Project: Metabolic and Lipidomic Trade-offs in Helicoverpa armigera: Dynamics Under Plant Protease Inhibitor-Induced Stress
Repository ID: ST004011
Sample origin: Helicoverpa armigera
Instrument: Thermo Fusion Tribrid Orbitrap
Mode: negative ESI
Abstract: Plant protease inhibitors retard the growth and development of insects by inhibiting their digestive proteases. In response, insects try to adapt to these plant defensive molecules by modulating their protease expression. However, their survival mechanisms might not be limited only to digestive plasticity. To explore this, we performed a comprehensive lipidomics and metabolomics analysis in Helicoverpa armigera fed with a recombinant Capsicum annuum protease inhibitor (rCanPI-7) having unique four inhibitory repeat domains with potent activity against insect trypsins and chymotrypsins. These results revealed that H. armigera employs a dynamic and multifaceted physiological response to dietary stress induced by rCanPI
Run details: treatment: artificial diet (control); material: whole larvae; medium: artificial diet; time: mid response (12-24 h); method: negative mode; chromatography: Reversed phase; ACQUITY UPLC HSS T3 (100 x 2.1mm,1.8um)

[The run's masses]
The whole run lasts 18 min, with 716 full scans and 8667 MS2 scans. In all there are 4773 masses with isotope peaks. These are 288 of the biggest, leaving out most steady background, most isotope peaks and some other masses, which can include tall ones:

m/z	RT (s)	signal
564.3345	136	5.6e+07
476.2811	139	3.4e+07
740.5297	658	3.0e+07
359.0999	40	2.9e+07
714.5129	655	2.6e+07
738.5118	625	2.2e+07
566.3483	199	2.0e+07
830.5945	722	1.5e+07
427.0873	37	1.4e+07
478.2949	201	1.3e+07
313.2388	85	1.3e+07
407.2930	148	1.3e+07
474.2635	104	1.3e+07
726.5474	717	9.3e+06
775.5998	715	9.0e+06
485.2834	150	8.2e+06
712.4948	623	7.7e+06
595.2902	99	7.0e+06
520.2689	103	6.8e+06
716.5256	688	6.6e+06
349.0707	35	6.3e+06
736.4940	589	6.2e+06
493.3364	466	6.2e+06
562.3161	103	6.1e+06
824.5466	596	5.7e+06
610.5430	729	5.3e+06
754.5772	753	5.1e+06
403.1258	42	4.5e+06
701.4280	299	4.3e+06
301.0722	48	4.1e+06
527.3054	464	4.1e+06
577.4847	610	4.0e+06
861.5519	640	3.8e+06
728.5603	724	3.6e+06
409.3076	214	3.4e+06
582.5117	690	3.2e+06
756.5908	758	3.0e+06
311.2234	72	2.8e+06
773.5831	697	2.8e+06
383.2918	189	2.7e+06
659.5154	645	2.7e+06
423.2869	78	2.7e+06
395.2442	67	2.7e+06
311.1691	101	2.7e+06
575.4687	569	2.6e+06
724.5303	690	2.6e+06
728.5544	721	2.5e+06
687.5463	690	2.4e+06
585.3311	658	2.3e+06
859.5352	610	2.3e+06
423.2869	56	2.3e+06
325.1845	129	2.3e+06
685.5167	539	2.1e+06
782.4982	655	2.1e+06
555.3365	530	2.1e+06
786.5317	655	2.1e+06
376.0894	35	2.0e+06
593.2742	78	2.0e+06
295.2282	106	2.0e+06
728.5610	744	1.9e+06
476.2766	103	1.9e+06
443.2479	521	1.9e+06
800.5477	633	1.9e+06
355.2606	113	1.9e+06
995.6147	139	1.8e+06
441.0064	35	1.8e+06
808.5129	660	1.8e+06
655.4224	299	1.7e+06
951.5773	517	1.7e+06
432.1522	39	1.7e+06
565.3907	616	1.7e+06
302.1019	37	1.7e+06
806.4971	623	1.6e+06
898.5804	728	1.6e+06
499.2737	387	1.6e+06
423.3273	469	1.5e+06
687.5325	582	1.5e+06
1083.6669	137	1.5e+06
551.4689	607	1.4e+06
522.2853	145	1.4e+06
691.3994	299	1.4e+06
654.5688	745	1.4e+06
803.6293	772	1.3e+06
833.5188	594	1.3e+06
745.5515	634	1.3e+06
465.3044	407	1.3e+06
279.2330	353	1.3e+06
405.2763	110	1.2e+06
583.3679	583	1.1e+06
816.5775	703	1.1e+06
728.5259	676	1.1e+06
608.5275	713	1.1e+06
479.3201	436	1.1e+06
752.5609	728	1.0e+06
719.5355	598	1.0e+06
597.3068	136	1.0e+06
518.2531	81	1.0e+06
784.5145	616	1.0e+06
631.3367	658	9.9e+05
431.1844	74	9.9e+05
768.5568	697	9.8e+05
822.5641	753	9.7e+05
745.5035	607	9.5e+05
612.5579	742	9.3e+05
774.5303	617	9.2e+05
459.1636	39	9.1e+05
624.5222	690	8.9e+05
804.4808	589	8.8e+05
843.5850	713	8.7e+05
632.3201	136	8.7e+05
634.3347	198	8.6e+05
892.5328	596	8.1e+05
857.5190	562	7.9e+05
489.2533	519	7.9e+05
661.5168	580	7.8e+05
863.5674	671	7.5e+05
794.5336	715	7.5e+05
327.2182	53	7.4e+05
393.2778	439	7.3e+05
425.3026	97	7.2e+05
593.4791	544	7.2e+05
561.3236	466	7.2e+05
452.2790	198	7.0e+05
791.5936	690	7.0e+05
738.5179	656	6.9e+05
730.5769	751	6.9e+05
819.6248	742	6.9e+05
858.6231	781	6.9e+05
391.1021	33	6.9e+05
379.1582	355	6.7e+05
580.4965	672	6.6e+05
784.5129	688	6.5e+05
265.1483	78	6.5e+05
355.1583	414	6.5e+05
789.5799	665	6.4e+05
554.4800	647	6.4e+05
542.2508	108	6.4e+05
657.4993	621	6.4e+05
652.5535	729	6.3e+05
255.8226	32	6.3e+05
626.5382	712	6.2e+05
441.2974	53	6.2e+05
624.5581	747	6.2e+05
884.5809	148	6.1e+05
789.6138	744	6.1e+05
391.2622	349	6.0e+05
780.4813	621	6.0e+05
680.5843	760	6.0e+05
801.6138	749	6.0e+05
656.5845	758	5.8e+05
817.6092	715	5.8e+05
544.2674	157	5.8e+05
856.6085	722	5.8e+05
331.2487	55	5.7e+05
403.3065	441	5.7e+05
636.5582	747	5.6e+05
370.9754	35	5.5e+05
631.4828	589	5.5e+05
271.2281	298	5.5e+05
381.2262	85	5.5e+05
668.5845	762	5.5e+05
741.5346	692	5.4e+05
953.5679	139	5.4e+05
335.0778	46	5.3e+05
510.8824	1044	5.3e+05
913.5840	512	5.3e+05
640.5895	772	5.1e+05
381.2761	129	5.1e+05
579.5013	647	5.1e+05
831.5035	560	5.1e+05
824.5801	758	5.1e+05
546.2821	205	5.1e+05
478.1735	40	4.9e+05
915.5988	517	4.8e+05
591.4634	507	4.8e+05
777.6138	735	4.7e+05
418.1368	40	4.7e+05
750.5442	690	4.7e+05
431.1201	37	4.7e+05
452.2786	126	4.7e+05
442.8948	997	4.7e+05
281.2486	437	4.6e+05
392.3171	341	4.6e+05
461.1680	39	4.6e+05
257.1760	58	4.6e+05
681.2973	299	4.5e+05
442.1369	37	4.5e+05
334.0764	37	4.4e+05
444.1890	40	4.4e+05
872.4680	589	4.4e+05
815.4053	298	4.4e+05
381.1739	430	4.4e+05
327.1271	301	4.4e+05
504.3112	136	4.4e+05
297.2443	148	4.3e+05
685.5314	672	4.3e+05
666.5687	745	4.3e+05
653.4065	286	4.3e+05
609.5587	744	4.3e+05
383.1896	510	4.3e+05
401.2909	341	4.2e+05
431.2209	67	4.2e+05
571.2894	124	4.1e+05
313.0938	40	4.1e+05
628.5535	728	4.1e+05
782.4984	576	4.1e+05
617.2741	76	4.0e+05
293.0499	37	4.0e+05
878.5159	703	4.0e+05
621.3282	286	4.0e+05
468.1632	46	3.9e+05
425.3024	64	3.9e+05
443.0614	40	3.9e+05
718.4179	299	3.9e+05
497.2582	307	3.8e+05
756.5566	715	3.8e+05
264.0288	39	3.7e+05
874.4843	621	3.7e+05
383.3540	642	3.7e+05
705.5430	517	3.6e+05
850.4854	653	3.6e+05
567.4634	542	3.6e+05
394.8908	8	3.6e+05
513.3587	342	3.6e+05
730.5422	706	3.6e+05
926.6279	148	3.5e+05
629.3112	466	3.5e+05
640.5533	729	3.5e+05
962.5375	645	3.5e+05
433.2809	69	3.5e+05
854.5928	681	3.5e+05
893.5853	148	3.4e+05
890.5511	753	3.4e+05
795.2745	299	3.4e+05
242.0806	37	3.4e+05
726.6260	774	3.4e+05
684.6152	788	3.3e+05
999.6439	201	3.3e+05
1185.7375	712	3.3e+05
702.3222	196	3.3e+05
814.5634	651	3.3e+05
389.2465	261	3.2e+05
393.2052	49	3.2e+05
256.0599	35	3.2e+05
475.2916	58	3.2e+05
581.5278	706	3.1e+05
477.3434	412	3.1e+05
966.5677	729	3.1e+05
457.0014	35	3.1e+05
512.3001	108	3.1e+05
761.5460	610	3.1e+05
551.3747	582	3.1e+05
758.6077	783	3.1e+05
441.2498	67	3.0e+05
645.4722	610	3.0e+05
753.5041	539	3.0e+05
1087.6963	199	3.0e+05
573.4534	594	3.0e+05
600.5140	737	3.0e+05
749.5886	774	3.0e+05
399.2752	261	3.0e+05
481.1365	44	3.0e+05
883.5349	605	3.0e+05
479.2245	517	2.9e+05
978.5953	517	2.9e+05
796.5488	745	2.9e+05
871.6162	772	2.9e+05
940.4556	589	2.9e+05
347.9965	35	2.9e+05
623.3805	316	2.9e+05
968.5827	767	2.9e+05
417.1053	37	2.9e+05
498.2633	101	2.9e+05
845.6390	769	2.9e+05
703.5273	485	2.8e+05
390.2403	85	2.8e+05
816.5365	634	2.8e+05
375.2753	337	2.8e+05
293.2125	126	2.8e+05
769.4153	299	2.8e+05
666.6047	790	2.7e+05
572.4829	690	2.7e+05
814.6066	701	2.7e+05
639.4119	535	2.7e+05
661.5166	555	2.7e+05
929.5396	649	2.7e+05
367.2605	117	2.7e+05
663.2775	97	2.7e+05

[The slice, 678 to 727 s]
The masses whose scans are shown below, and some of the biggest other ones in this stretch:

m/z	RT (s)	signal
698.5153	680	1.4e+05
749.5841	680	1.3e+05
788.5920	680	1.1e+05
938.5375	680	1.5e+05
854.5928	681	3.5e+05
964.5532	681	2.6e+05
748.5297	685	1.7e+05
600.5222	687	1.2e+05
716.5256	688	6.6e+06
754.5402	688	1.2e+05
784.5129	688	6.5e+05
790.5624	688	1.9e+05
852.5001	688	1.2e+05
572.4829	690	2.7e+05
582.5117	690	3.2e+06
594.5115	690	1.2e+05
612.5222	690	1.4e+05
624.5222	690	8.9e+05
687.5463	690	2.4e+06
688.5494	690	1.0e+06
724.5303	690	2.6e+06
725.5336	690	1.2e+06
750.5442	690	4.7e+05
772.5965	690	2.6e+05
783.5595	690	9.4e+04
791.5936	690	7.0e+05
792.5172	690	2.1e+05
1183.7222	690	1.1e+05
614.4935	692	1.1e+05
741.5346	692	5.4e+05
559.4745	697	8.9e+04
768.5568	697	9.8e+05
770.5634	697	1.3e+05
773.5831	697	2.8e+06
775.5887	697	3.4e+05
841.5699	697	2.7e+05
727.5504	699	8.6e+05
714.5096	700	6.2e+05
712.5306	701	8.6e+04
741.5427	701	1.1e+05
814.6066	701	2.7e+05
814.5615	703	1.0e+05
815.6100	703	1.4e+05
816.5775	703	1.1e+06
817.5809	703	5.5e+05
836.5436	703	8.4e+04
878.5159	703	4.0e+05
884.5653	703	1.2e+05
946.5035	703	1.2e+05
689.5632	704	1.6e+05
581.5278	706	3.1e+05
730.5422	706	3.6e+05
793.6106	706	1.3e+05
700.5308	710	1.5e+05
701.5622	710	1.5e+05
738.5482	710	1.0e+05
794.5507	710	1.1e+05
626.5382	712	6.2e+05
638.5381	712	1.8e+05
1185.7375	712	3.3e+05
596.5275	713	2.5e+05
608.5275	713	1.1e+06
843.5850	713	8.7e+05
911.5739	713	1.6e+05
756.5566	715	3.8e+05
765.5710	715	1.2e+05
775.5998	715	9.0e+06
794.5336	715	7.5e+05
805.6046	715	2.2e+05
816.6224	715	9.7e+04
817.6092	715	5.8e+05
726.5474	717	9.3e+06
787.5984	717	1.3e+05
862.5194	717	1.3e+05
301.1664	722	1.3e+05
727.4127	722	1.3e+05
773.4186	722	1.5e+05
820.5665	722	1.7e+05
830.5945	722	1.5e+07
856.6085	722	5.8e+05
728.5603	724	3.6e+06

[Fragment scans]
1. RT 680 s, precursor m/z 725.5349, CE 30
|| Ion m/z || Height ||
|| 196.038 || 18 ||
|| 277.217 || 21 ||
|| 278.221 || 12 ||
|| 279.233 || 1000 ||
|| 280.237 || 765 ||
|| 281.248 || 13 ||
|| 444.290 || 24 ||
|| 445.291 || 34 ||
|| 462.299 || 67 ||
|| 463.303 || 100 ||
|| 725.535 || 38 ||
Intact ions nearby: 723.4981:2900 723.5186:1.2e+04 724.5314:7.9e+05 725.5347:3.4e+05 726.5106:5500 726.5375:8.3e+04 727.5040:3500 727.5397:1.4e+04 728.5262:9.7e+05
Likely the lipid PE O-36:4 (C41H76NO7P, [M-H]-). The selected precursor is its M+1 isotope peak. (p = 0.87)

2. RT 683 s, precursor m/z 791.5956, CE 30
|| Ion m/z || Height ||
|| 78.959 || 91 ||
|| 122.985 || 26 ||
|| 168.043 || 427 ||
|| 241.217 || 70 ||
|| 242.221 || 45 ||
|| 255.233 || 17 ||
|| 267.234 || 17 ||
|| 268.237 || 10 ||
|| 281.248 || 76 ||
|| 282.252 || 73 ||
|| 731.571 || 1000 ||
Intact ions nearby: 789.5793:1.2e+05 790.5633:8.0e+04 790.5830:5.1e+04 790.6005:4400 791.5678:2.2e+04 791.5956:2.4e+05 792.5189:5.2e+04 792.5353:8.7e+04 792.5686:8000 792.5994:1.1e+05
Tentatively the lipid SM 36:1;O3 (C41H83N2O7P, [M+HCOO]-). (p = 0.66).
Annotated peaks:
- 78.959 = O3P-
- 168.043 = C4H11NO4P-
- 241.217 = C15H29O2-
- 281.248 = C18H33O2-
- 731.571 = C40H80N2O7P- loss of C2H4O2

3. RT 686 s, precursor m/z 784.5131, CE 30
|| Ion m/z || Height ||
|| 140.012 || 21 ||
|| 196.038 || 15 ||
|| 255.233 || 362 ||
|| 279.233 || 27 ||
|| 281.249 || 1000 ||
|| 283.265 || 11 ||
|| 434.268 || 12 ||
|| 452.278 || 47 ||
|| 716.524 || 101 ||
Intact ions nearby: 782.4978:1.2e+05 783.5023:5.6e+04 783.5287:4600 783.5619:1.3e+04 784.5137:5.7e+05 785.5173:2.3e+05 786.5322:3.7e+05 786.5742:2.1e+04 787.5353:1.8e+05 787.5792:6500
Lipid PE 34:1 (C39H76NO8P, [M-H+HCOONa]-); chains and positions are not fixed. Another ion of the same compound would help confirm this. (p = 0.90).
Annotated peaks:
- 255.233 = C16H31O2-
- 281.249 = C18H33O2-

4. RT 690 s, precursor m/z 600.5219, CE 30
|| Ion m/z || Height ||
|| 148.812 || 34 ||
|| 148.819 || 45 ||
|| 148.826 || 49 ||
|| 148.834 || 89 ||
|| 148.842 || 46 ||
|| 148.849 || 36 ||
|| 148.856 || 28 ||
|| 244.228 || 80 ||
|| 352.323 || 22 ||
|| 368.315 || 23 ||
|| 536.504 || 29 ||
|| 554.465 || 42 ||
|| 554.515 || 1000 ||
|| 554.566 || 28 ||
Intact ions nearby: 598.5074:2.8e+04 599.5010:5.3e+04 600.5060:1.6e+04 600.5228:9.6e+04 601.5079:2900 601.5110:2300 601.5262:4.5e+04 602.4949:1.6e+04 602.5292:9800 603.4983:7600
Composition C35H70NO6-; not identified further. Another ion of the same compound would help confirm this. (p = 0.96).
Annotated peaks:
- 244.228 = C14H30NO2-
- 554.515 = C34H68NO4- loss of CH2O2

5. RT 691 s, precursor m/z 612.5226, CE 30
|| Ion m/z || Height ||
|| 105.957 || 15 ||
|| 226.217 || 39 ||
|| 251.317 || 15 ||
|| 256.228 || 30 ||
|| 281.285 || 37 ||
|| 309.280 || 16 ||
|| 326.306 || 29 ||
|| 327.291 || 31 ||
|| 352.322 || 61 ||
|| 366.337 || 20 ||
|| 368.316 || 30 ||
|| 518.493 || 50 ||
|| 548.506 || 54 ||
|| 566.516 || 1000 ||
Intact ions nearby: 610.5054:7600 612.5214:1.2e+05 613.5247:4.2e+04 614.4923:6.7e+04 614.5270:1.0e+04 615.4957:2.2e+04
Composition C36H70NO6-; not identified further. (p = 0.99). Likely class: Organooxygen compounds.
Annotated peaks:
- 352.322 = C22H42NO2-
- 518.493 = C34H64NO2- loss of C2H6O4
- 548.506 = C35H66NO3- loss of CH2O2 + H2O
- 566.516 = C35H68NO4- loss of CH2O2

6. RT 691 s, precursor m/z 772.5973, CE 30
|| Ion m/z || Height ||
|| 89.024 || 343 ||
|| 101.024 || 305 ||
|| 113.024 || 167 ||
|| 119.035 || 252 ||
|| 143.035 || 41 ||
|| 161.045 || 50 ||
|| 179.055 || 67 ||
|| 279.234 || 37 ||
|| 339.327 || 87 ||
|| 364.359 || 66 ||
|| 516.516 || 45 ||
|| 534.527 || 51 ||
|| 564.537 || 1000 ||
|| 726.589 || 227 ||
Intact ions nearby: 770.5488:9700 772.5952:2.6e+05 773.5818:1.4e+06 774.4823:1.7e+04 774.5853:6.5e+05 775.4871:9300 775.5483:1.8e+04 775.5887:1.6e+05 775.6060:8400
Composition C43H82NO10-; not identified further. (p = 1.00). Likely class: Sphingolipids.
Annotated peaks:
- 89.024 = C3H5O3-
- 101.024 = C4H5O3-
- 113.024 = C5H5O3-
- 119.035 = C4H7O4-
- 143.035 = C6H7O4-
- 161.045 = C6H9O5-
- 179.055 = C6H11O6-
- 339.327 = C22H43O2-
- 364.359 = C24H46NO-
- 516.516 = C35H66NO-
- 534.527 = C35H68NO2-
- 564.537 = C36H70NO3-
- 726.589 = C42H80NO8- loss of CH2O2

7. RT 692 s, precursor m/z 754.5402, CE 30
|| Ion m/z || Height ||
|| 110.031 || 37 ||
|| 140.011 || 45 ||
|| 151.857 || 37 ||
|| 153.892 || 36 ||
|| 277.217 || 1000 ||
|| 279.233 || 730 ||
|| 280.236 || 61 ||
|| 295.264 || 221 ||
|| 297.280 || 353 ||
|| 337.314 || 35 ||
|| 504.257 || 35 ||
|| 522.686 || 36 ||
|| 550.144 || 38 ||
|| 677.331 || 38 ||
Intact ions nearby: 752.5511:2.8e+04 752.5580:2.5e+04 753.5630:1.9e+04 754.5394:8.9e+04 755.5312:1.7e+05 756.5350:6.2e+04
phosphatidylethanolamine; PE 37:3; C42H78NO8P; [M-H]-.
Annotated peaks:
- 140.011 = C2H7NO4P-
- 277.217 = C18H29O2-
- 279.233 = C18H31O2-
- 295.264 = C19H35O2-
- 297.280 = C19H37O2-

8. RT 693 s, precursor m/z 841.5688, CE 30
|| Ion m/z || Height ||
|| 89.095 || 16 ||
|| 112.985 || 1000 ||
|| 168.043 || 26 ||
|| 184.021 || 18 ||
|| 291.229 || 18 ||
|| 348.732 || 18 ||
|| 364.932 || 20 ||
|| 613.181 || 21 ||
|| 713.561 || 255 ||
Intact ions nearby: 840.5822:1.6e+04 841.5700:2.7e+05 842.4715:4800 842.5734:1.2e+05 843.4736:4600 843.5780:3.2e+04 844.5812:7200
Composition C43H83N2NaO10P-; not identified further. Another ion of the same compound would help confirm this. (p = 0.95).
Annotated peaks:
- 112.985 = C2H2NaO4-

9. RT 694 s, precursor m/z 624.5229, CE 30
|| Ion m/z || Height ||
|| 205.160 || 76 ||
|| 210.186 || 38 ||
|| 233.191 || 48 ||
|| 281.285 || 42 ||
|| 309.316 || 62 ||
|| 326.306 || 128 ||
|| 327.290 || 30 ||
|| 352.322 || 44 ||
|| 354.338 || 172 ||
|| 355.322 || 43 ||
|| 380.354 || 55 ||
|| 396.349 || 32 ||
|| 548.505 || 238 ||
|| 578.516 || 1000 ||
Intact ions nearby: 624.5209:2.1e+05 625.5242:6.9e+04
Composition C37H70NO6-; not identified further. (p = 0.94).
Annotated peaks:
- 205.160 = C14H21O-
- 233.191 = C16H25O-
- 281.285 = C19H37O-
- 309.316 = C21H41O-
- 326.306 = C20H40NO2-
- 352.322 = C22H42NO2-
- 354.338 = C22H44NO2-
- 355.322 = C22H43O3-
- 380.354 = C24H46NO2-
- 548.505 = C35H66NO3- loss of C2H4O3
- 578.516 = C36H68NO4- loss of CH2O2

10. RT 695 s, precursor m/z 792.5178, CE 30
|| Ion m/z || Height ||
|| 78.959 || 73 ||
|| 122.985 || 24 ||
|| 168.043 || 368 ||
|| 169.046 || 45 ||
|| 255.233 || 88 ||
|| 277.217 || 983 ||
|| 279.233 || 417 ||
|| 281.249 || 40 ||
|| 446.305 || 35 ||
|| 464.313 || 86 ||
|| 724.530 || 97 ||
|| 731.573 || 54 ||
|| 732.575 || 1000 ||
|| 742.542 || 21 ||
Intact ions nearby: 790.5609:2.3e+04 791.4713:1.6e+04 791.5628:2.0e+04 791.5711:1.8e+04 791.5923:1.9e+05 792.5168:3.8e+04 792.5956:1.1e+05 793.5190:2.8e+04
Composition C42H76NNaO9P-; not identified further. (p = 0.97) Likely class: Glycerophospholipids. Another ion of the same compound would help confirm this. The spectrum may be mixed.
Annotated peaks:
- 78.959 = O3P-
- 255.233 = C16H31O2-
- 277.217 = C18H29O2-
- 279.233 = C18H31O2-

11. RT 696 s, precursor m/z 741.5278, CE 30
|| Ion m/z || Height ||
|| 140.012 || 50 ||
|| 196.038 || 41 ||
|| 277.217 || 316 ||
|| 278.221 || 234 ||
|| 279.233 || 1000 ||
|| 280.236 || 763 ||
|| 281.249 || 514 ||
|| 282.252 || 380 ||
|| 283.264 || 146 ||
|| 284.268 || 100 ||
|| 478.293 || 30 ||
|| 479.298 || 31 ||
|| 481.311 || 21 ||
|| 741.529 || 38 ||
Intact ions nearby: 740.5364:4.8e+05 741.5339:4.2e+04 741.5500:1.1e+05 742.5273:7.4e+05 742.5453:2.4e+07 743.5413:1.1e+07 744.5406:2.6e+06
Lipid PE 36:3 (C41H76NO8P, [M-H]-); chains and positions are not fixed. The selected precursor is its M+1 isotope peak. (p = 0.93) The spectrum may be mixed.

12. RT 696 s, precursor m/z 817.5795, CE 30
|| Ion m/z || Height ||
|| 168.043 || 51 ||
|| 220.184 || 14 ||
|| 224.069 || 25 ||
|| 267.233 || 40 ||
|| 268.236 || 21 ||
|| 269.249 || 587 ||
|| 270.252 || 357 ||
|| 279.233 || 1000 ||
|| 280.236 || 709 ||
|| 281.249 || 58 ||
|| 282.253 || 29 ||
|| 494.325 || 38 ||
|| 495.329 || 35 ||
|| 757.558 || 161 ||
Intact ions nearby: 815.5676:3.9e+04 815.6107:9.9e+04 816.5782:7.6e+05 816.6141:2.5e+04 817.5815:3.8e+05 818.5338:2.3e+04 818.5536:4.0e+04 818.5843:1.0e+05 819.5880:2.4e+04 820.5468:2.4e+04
Best ion formula, uncertain: C44H83NO10P-.

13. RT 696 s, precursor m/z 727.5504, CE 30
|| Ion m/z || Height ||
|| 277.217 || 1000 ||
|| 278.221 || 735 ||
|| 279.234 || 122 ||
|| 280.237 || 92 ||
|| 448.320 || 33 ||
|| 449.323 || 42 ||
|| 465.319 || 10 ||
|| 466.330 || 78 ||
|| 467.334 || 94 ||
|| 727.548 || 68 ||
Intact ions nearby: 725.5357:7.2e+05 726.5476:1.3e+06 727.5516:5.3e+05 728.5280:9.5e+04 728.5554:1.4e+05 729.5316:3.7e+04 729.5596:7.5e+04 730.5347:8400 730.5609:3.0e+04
Tentatively the lipid PE O-36:3 (C41H78NO7P, [M-H]-). The selected precursor is its M+1 isotope peak. (p = 0.66)

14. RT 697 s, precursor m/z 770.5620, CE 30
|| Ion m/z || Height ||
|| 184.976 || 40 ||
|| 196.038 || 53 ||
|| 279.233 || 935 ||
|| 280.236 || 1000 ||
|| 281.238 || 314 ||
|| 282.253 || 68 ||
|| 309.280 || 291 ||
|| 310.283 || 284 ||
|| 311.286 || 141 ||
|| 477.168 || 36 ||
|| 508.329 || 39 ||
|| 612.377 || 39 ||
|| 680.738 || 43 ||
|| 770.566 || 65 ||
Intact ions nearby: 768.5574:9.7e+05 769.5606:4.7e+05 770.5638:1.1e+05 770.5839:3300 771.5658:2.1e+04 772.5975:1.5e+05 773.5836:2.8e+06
Best ion formula, uncertain: C43H79NO8P-. The selected precursor is its M+2 isotope peak.

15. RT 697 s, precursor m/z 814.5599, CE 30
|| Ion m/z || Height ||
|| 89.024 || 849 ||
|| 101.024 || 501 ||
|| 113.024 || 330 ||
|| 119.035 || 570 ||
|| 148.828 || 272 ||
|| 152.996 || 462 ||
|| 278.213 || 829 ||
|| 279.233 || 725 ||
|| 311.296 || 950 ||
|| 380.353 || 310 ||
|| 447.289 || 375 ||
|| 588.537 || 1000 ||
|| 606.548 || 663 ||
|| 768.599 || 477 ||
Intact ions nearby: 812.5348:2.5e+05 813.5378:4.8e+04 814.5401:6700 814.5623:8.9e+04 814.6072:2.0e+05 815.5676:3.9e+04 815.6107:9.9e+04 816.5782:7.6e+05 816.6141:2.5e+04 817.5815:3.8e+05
Best ion formula, uncertain: C44H81NO10P-. (p = 0.89) Likely class: Glycerophospholipids. The spectrum may be mixed.
Annotated peaks:
- 89.024 = C3H5O3-
- 101.024 = C4H5O3-
- 113.024 = C5H5O3-
- 119.035 = C4H7O4-
- 152.996 = C3H6O5P-
- 278.213 = C17H28NO2-
- 279.233 = C18H31O2-
- 311.296 = C20H39O2-
- 380.353 = C24H46NO2-
- 588.537 = C38H70NO3-
- 606.548 = C38H72NO4-

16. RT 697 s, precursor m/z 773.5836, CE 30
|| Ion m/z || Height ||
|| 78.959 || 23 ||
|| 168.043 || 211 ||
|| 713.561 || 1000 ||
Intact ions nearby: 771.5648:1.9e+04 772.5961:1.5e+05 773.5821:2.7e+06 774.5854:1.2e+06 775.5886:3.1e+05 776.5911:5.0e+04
Likely formula C41H81N2O6P ([M+HCOO]-, ion C42H82N2O8P-). (p = 0.96). Likely class: Sphingolipids.
Annotated peaks:
- 168.043 = C4H11NO4P-
- 713.561 = C40H78N2O6P- loss of C2H4O2

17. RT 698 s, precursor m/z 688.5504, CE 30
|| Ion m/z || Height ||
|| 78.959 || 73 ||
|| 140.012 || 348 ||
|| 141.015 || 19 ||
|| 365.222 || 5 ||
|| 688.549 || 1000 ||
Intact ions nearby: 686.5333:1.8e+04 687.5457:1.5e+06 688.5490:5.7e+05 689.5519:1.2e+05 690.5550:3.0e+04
Likely the lipid PE-Cer 36:1;O2 (C38H77N2O6P, [M-H]-). The selected precursor is its M+1 isotope peak. (p = 0.78)

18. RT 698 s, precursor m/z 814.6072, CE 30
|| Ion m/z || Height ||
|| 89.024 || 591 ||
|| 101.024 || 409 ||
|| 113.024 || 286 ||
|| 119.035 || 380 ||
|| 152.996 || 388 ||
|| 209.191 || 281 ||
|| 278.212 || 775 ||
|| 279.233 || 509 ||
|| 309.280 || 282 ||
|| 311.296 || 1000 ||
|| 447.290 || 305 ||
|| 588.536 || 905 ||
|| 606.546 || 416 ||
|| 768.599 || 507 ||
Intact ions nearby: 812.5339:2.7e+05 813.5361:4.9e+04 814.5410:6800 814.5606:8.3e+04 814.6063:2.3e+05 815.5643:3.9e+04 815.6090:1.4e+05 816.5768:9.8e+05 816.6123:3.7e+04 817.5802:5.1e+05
Best ion formula, uncertain: C45H84NO11-. (p = 0.83).
Annotated peaks:
- 89.024 = C3H5O3-
- 101.024 = C4H5O3-
- 113.024 = C5H5O3-
- 119.035 = C4H7O4-
- 209.191 = C14H25O-
- 278.212 = C17H28NO2-
- 279.233 = C18H31O2-
- 309.280 = C20H37O2-
- 311.296 = C20H39O2-
- 447.290 = C30H39O3-
- 588.536 = C38H70NO3-
- 606.546 = C38H72NO4-
- 768.599 = C44H82NO9- loss of CH2O2

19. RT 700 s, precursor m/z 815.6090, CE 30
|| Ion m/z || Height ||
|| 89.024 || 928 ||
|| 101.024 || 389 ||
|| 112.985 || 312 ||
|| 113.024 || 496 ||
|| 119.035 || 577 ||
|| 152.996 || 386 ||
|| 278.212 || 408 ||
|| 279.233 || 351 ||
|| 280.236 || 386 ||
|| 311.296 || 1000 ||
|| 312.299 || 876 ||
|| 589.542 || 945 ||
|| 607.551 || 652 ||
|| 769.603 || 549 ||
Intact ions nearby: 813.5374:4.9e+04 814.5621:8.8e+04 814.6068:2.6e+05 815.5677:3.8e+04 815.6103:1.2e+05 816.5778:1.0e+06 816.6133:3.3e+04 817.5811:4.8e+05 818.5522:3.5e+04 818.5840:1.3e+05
Composition C45H84NO11-; not identified further. (p = 0.98) Likely class: Sphingolipids. The selected precursor is its M+1 isotope peak.

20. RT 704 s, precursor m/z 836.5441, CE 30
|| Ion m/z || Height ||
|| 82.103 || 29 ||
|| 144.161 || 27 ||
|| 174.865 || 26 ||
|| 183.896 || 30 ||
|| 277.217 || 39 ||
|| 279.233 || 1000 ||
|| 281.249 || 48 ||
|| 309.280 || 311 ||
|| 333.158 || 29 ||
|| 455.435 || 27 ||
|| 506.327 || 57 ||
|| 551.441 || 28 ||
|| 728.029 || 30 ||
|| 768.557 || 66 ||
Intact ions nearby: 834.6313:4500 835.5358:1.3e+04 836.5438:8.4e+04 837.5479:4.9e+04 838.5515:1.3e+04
Appears at about the same time as scan 15, and together they fit one molecule, C43H80NO8P, as [M+HCOO]- there and [M-H+HCOONa]- here. From this scan alone: Likely the lipid PS 38:2 (C44H82NO10P, [M+Na-2H]-). Another ion of the same compound would help confirm this. (p = 0.82).
Annotated peaks:
- 279.233 = C18H31O2-
- 281.249 = C18H33O2-
- 309.280 = C20H37O2-
- 506.327 = C25H49NO7P-

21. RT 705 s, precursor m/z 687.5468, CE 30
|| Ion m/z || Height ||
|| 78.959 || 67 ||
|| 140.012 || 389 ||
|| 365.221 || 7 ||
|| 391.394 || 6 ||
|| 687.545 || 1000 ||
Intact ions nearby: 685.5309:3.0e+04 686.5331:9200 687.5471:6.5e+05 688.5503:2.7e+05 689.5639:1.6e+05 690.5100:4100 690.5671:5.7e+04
Likely formula C38H77N2O6P ([M-H]-, ion C38H76N2O6P-). (p = 0.84). Likely class: Organic phosphoric acids and derivatives.
Annotated peaks:
- 78.959 = O3P-
- 140.012 = C2H7NO4P-
- 687.545 = C38H76N2O6P- (precursor)

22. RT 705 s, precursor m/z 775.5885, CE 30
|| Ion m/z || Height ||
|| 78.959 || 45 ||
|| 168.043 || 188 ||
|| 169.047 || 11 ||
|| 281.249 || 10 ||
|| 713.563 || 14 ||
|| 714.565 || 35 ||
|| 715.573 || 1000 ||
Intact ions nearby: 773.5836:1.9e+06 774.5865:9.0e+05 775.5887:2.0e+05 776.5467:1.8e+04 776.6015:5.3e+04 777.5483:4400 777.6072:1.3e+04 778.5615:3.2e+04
Tentatively the lipid SM 36:2;O2 (C41H81N2O6P, [M+HCOO]-). The selected precursor is its M+2 isotope peak. (p = 0.81)

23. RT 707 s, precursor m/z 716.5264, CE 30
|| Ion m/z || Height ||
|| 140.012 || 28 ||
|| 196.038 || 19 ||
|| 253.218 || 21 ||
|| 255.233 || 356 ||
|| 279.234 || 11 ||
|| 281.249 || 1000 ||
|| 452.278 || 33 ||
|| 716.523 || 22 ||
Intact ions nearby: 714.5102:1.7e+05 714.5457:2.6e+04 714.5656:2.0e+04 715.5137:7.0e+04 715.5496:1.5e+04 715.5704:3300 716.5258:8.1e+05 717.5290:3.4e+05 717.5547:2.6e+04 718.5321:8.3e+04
This mass peaks at the same time as that of scan 3, and the two masses fit one molecule, C39H76NO8P, as [M-H+HCOONa]- there and [M-H]- here. Lipid: PE 16:0_18:1 (C39H76NO8P, [M-H]-).
Annotated peaks:
- 255.233 = C16H31O2-
- 281.249 = C18H33O2-
- 716.523 = C39H75NO8P- (precursor)

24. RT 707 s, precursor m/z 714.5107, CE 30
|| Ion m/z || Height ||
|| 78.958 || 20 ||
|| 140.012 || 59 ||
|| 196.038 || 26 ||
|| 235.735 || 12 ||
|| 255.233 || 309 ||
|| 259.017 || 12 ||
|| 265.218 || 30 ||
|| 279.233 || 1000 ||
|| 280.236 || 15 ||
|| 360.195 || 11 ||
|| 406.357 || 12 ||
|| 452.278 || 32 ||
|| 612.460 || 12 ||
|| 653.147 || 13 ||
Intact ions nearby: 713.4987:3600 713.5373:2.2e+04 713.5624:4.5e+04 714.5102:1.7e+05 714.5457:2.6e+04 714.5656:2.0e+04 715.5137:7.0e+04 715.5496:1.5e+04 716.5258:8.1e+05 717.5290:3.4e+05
Level 3: PE 16:0_18:2 | C39H74NO8P | [M-H]-.
Annotated peaks:
- 140.012 = C2H7NO4P-
- 255.233 = C16H31O2-
- 279.233 = C18H31O2-

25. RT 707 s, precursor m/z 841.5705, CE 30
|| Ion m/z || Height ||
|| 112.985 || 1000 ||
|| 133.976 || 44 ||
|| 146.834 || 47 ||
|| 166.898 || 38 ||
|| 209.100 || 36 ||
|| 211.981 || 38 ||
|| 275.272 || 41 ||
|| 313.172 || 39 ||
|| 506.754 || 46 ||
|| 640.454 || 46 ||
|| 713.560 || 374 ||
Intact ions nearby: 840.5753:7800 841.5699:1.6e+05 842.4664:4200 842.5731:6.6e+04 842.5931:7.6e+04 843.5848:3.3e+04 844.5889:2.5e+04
Comes out with scan 16, and the two masses fit one molecule, C41H81N2O6P, as [M+HCOO]- there and [M+HCOO+HCOONa]- here. That would make the ion C43H83N2NaO10P-.
Annotated peaks:
- 112.985 = C2H2NaO4-
- 640.454 = C32H67NO9P-

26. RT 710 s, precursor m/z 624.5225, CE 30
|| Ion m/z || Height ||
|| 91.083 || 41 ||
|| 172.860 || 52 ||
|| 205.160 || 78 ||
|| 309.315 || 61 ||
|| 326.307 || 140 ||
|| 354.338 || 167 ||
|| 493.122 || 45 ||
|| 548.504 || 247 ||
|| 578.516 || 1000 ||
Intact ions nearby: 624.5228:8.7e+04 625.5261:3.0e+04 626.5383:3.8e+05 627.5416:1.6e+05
Composition C37H70NO6-; not identified further. (p = 0.94). Likely class: Fatty Acyls.
Annotated peaks:
- 205.160 = C14H21O-
- 309.315 = C21H41O-
- 326.307 = C20H40NO2-
- 354.338 = C22H44NO2-
- 548.504 = C35H66NO3- loss of C2H4O3
- 578.516 = C36H68NO4- loss of CH2O2

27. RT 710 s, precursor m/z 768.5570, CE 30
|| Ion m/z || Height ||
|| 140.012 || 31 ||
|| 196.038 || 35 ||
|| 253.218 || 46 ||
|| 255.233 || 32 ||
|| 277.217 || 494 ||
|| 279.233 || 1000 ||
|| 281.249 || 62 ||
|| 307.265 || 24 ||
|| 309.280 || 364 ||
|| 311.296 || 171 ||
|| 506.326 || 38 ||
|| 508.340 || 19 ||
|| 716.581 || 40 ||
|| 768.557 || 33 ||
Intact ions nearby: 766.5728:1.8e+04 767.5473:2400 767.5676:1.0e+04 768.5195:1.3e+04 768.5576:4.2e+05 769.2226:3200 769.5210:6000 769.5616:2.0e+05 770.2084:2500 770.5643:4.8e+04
This mass peaks at the same time as that of scan 15, and together they fit one molecule, C43H80NO8P, as [M+HCOO]- there and [M-H]- here. Fragments are those of a phosphatidylethanolamine. Mass fits PE 38:3, C43H80NO8P, as [M-H]-.
Annotated peaks:
- 253.218 = C16H29O2-
- 277.217 = C18H29O2-
- 279.233 = C18H31O2-
- 281.249 = C18H33O2-
- 309.280 = C20H37O2-
- 311.296 = C20H39O2-
- 768.557 = C43H79NO8P- (precursor)

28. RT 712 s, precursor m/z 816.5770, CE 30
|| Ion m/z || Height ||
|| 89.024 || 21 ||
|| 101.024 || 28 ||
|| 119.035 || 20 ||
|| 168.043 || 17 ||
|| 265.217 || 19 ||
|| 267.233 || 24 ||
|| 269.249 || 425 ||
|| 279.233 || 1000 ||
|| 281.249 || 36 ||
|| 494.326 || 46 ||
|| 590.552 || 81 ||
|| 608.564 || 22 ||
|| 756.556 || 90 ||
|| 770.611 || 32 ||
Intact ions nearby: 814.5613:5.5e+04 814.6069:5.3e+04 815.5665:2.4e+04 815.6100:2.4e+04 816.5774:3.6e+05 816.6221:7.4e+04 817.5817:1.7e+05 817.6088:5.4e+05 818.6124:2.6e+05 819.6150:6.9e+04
Lipid: PC 17:0_18:2 (C43H82NO8P, [M+HCOO]-).
Annotated peaks:
- 269.249 = C17H33O2-
- 279.233 = C18H31O2-
- 494.326 = C24H49NO7P-
- 590.552 = C38H72NO3-
- 756.556 = C42H79NO8P- loss of C2H4O2

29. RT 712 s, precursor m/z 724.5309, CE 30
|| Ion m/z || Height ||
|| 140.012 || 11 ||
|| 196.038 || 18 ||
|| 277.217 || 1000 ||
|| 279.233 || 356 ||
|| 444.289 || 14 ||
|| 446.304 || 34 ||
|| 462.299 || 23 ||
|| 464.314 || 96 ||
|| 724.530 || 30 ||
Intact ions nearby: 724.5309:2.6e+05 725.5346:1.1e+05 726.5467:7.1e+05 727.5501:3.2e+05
Lipid PE O-36:4 (C41H76NO7P, [M-H]-); chains and positions are not fixed. (p = 0.93).
Annotated peaks:
- 277.217 = C18H29O2-
- 279.233 = C18H31O2-
- 464.314 = C23H47NO6P-
- 724.530 = C41H75NO7P- (precursor)

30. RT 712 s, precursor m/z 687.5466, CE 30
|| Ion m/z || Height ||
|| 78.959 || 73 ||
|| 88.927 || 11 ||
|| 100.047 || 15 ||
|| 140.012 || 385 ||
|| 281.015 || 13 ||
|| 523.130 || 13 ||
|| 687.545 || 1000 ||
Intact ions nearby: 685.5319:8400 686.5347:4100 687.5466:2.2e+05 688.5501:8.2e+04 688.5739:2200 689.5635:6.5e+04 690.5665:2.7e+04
Likely formula C38H77N2O6P ([M-H]-, ion C38H76N2O6P-). (p = 0.94). Likely class: Organic phosphoric acids and derivatives.
Annotated peaks:
- 78.959 = O3P-
- 140.012 = C2H7NO4P-
- 687.545 = C38H76N2O6P- (precursor)

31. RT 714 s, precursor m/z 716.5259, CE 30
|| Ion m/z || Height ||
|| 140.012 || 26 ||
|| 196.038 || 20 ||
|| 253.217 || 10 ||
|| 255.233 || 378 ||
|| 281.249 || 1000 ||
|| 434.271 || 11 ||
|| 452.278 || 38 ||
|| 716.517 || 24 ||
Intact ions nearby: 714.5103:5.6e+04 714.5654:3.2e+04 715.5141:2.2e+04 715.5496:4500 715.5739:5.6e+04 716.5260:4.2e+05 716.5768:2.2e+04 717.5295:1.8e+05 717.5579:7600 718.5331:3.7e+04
This mass peaks at the same time as that of scan 3, and together they fit one molecule, C39H76NO8P, as [M-H+HCOONa]- there and [M-H]- here. Lipid: PE 16:0_18:1 (C39H76NO8P, [M-H]-).
Annotated peaks:
- 255.233 = C16H31O2-
- 281.249 = C18H33O2-
- 716.517 = C39H75NO8P- (precursor)

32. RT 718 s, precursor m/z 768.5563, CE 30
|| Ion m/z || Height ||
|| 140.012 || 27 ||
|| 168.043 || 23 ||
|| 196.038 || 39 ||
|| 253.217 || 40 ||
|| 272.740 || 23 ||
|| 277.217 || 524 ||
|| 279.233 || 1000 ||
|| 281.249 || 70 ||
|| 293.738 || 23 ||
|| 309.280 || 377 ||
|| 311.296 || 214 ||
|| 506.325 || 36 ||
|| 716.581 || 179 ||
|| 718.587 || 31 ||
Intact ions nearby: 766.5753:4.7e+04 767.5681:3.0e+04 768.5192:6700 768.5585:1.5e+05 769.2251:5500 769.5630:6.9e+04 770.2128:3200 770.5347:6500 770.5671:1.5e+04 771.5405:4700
This mass peaks at the same time as that of scan 15, and the two masses fit one molecule, C43H80NO8P, as [M+HCOO]- there and [M-H]- here. [M-H]- of PE 38:3, C43H80NO8P (rule-based lipid annotation).
Annotated peaks:
- 277.217 = C18H29O2-
- 279.233 = C18H31O2-
- 281.249 = C18H33O2-
- 309.280 = C20H37O2-
- 311.296 = C20H39O2-

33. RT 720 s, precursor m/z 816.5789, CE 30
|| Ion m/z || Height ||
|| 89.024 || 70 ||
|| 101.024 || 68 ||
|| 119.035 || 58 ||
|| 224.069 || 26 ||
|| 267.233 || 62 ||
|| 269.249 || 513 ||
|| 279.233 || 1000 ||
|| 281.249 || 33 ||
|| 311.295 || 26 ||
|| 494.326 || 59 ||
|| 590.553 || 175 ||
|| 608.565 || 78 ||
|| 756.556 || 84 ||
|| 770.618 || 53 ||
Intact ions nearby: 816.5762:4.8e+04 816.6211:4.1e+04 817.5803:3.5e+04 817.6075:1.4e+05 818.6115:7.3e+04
Fragments are those of a phosphatidylcholine. Mass fits PC 17:0_18:2, C43H82NO8P, as [M+HCOO]-. Chain lengths come from the fragments; sn-positions and double-bond positions are open.
Annotated peaks:
- 89.024 = C3H5O3-
- 101.024 = C4H5O3-
- 119.035 = C4H7O4-
- 267.233 = C17H31O2-
- 269.249 = C17H33O2-
- 279.233 = C18H31O2-
- 494.326 = C24H49NO7P-
- 590.553 = C38H72NO3-
- 608.565 = C38H74NO4-
- 756.556 = C42H79NO8P- loss of C2H4O2

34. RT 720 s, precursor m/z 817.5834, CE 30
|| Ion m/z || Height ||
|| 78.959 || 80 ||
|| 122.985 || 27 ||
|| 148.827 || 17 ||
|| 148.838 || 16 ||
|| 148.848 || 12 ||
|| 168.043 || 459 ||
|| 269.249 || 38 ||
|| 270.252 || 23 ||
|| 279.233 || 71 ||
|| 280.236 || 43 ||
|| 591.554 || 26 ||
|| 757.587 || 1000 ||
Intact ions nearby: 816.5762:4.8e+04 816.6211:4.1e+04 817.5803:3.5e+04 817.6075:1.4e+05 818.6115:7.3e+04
Best ion formula, uncertain: C44H83NO10P-. The selected precursor is its M+1 isotope peak. The spectrum may be mixed.

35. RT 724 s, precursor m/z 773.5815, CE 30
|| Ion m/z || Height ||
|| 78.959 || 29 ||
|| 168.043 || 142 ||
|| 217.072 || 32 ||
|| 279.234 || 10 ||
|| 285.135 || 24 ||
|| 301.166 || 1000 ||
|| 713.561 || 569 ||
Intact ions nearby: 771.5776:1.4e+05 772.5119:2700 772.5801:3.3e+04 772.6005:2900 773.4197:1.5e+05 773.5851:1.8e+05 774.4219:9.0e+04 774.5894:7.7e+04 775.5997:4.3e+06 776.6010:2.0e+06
SM 36:2;O2, C41H81N2O6P, [M+HCOO]-; sphingomyelin by its class-specific fragments.
Annotated peaks:
- 168.043 = C4H11NO4P-
- 713.561 = C40H78N2O6P- loss of C2H4O2

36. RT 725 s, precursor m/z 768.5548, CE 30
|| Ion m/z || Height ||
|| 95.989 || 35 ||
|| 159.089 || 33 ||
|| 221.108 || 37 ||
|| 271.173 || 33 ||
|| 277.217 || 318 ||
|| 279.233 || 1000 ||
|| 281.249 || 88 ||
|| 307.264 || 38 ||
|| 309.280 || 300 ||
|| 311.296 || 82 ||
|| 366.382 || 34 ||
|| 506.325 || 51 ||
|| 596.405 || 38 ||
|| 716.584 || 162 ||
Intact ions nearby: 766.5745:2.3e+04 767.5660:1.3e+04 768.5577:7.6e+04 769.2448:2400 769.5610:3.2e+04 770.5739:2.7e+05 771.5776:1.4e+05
This mass peaks at the same time as that of scan 15, and the two masses fit one molecule, C43H80NO8P, as [M+HCOO]- there and [M-H]- here. Lipid PE 38:3 (C43H80NO8P, [M-H]-); chains and positions are not fixed. (p = 0.91).
Annotated peaks:
- 277.217 = C18H29O2-
- 279.233 = C18H31O2-
- 281.249 = C18H33O2-
- 309.280 = C20H37O2-
- 311.296 = C20H39O2-
- 506.325 = C25H49NO7P-

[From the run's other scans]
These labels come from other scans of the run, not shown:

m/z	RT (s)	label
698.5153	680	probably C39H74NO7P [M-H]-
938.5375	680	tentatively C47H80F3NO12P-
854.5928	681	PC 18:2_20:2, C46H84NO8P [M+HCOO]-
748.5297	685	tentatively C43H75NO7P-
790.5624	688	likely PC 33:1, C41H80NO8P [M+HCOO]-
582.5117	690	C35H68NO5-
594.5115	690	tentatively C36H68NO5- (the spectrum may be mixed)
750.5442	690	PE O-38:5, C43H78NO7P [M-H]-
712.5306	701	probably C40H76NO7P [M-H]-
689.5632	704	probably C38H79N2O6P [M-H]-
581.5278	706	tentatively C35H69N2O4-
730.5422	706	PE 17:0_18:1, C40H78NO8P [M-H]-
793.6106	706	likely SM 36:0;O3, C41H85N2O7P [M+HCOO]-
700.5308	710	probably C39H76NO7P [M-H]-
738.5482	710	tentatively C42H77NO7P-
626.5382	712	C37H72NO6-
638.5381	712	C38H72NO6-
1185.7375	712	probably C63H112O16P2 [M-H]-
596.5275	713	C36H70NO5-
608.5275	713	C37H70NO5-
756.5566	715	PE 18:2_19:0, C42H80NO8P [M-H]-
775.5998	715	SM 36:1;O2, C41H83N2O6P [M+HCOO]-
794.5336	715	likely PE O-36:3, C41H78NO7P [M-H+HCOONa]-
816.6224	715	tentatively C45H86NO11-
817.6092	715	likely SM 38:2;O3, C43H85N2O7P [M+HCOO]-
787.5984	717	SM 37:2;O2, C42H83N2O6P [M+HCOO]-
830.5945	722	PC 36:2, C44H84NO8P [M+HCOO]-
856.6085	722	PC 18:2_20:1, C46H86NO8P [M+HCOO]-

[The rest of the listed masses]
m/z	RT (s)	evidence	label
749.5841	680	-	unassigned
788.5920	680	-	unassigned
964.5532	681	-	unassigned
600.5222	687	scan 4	probably C35H70NO6-
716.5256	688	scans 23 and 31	PE 16:0_18:1, C39H76NO8P [M-H]-
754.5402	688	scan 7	PE 37:3, C42H78NO8P [M-H]-
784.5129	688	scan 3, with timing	probably [M-H+HCOONa]- of the molecule that gives 716.5256 (PE 16:0_18:1)
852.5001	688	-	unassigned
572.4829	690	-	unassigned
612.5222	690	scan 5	C36H70NO6-
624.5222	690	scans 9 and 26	C37H70NO6-
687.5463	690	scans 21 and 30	probably C38H77N2O6P [M-H]-
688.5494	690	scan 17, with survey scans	probably an isotope peak of 687.5463
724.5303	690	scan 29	PE O-36:4, C41H76NO7P [M-H]-
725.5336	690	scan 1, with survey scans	probably an isotope peak of 724.5303
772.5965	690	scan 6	C43H82NO10-
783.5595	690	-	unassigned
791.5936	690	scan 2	tentatively SM 36:1;O3, C41H83N2O7P [M+HCOO]-
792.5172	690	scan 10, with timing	probably [M-H+HCOONa]- of the molecule that gives 724.5303 (PE O-36:4)
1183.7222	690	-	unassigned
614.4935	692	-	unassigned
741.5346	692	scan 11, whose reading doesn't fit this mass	unassigned
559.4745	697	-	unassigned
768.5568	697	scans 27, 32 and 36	PE 38:3, C43H80NO8P [M-H]-
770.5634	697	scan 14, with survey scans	probably an isotope peak of 768.5568
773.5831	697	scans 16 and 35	SM 36:2;O2, C41H81N2O6P [M+HCOO]-
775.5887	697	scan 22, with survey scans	probably an isotope peak of 773.5831
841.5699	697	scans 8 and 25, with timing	probably [M+HCOO+HCOONa]- of the molecule that gives 773.5831 (SM 36:2;O2)
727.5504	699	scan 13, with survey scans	probably an isotope peak of 726.5468
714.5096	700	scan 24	PE 16:0_18:2, C39H74NO8P [M-H]-
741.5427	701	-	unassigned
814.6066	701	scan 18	tentatively C45H84NO11-
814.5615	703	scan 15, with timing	probably [M-H]- of the molecule that gives 836.5436 (likely PS 38:2)
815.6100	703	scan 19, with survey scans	probably an isotope peak of 814.6066
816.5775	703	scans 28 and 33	PC 17:0_18:2, C43H82NO8P [M+HCOO]-
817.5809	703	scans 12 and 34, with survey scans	probably an isotope peak of 816.5775
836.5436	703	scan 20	likely PS 38:2, C44H82NO10P [M+Na-2H]-
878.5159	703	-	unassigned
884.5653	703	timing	probably [M+HCOO+HCOONa]- of the molecule that gives 816.5775 (PC 17:0_18:2)
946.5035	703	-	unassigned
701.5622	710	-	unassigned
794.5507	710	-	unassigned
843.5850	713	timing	probably [M+HCOO+HCOONa]- of the molecule that gives 775.5998 (SM 36:1;O2)
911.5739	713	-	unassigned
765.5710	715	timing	probably [M+Cl]- of the molecule that gives 775.5998 (SM 36:1;O2)
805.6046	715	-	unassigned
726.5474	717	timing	probably [M-H]- of the molecule that gives 794.5336 (likely PE O-36:3)
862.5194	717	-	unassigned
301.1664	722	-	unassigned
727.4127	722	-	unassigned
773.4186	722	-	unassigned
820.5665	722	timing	probably [M+Cl]- of the molecule that gives 830.5945 (PC 36:2)
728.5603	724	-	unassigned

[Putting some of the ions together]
- At 688 s, 2 masses probably come from one molecule, PE 16:0_18:1 (C39H76NO8P): 716.5256 [M-H]- and 784.5129 [M-H+HCOONa]-.
- At 690 s, 2 masses probably come from one molecule, PE O-36:4 (C41H76NO7P): 724.5303 [M-H]- and 792.5172 [M-H+HCOONa]-.
- At 697 s, 2 masses probably come from one molecule, SM 36:2;O2 (C41H81N2O6P): 773.5831 [M+HCOO]- and 841.5699 [M+HCOO+HCOONa]-.
- At 703 s, 2 masses probably come from one molecule, PC 17:0_18:2 (C43H82NO8P): 816.5775 [M+HCOO]- and 884.5653 [M+HCOO+HCOONa]-.
- At 703 s, 2 masses probably come from one molecule, likely PS 38:2 (C44H82NO10P): 836.5436 [M+Na-2H]- and 814.5615 [M-H]-.
- At 715 s, 3 masses probably come from one molecule, SM 36:1;O2 (C41H83N2O6P): 775.5998 [M+HCOO]-, 765.5710 [M+Cl]- and 843.5850 [M+HCOO+HCOONa]-.
- At 715 s, 2 masses probably come from one molecule, likely PE O-36:3 (C41H78NO7P): 794.5336 [M-H+HCOONa]- and 726.5474 [M-H]-.
- At 722 s, 2 masses probably come from one molecule, PC 36:2 (C44H84NO8P): 830.5945 [M+HCOO]- and 820.5665 [M+Cl]-.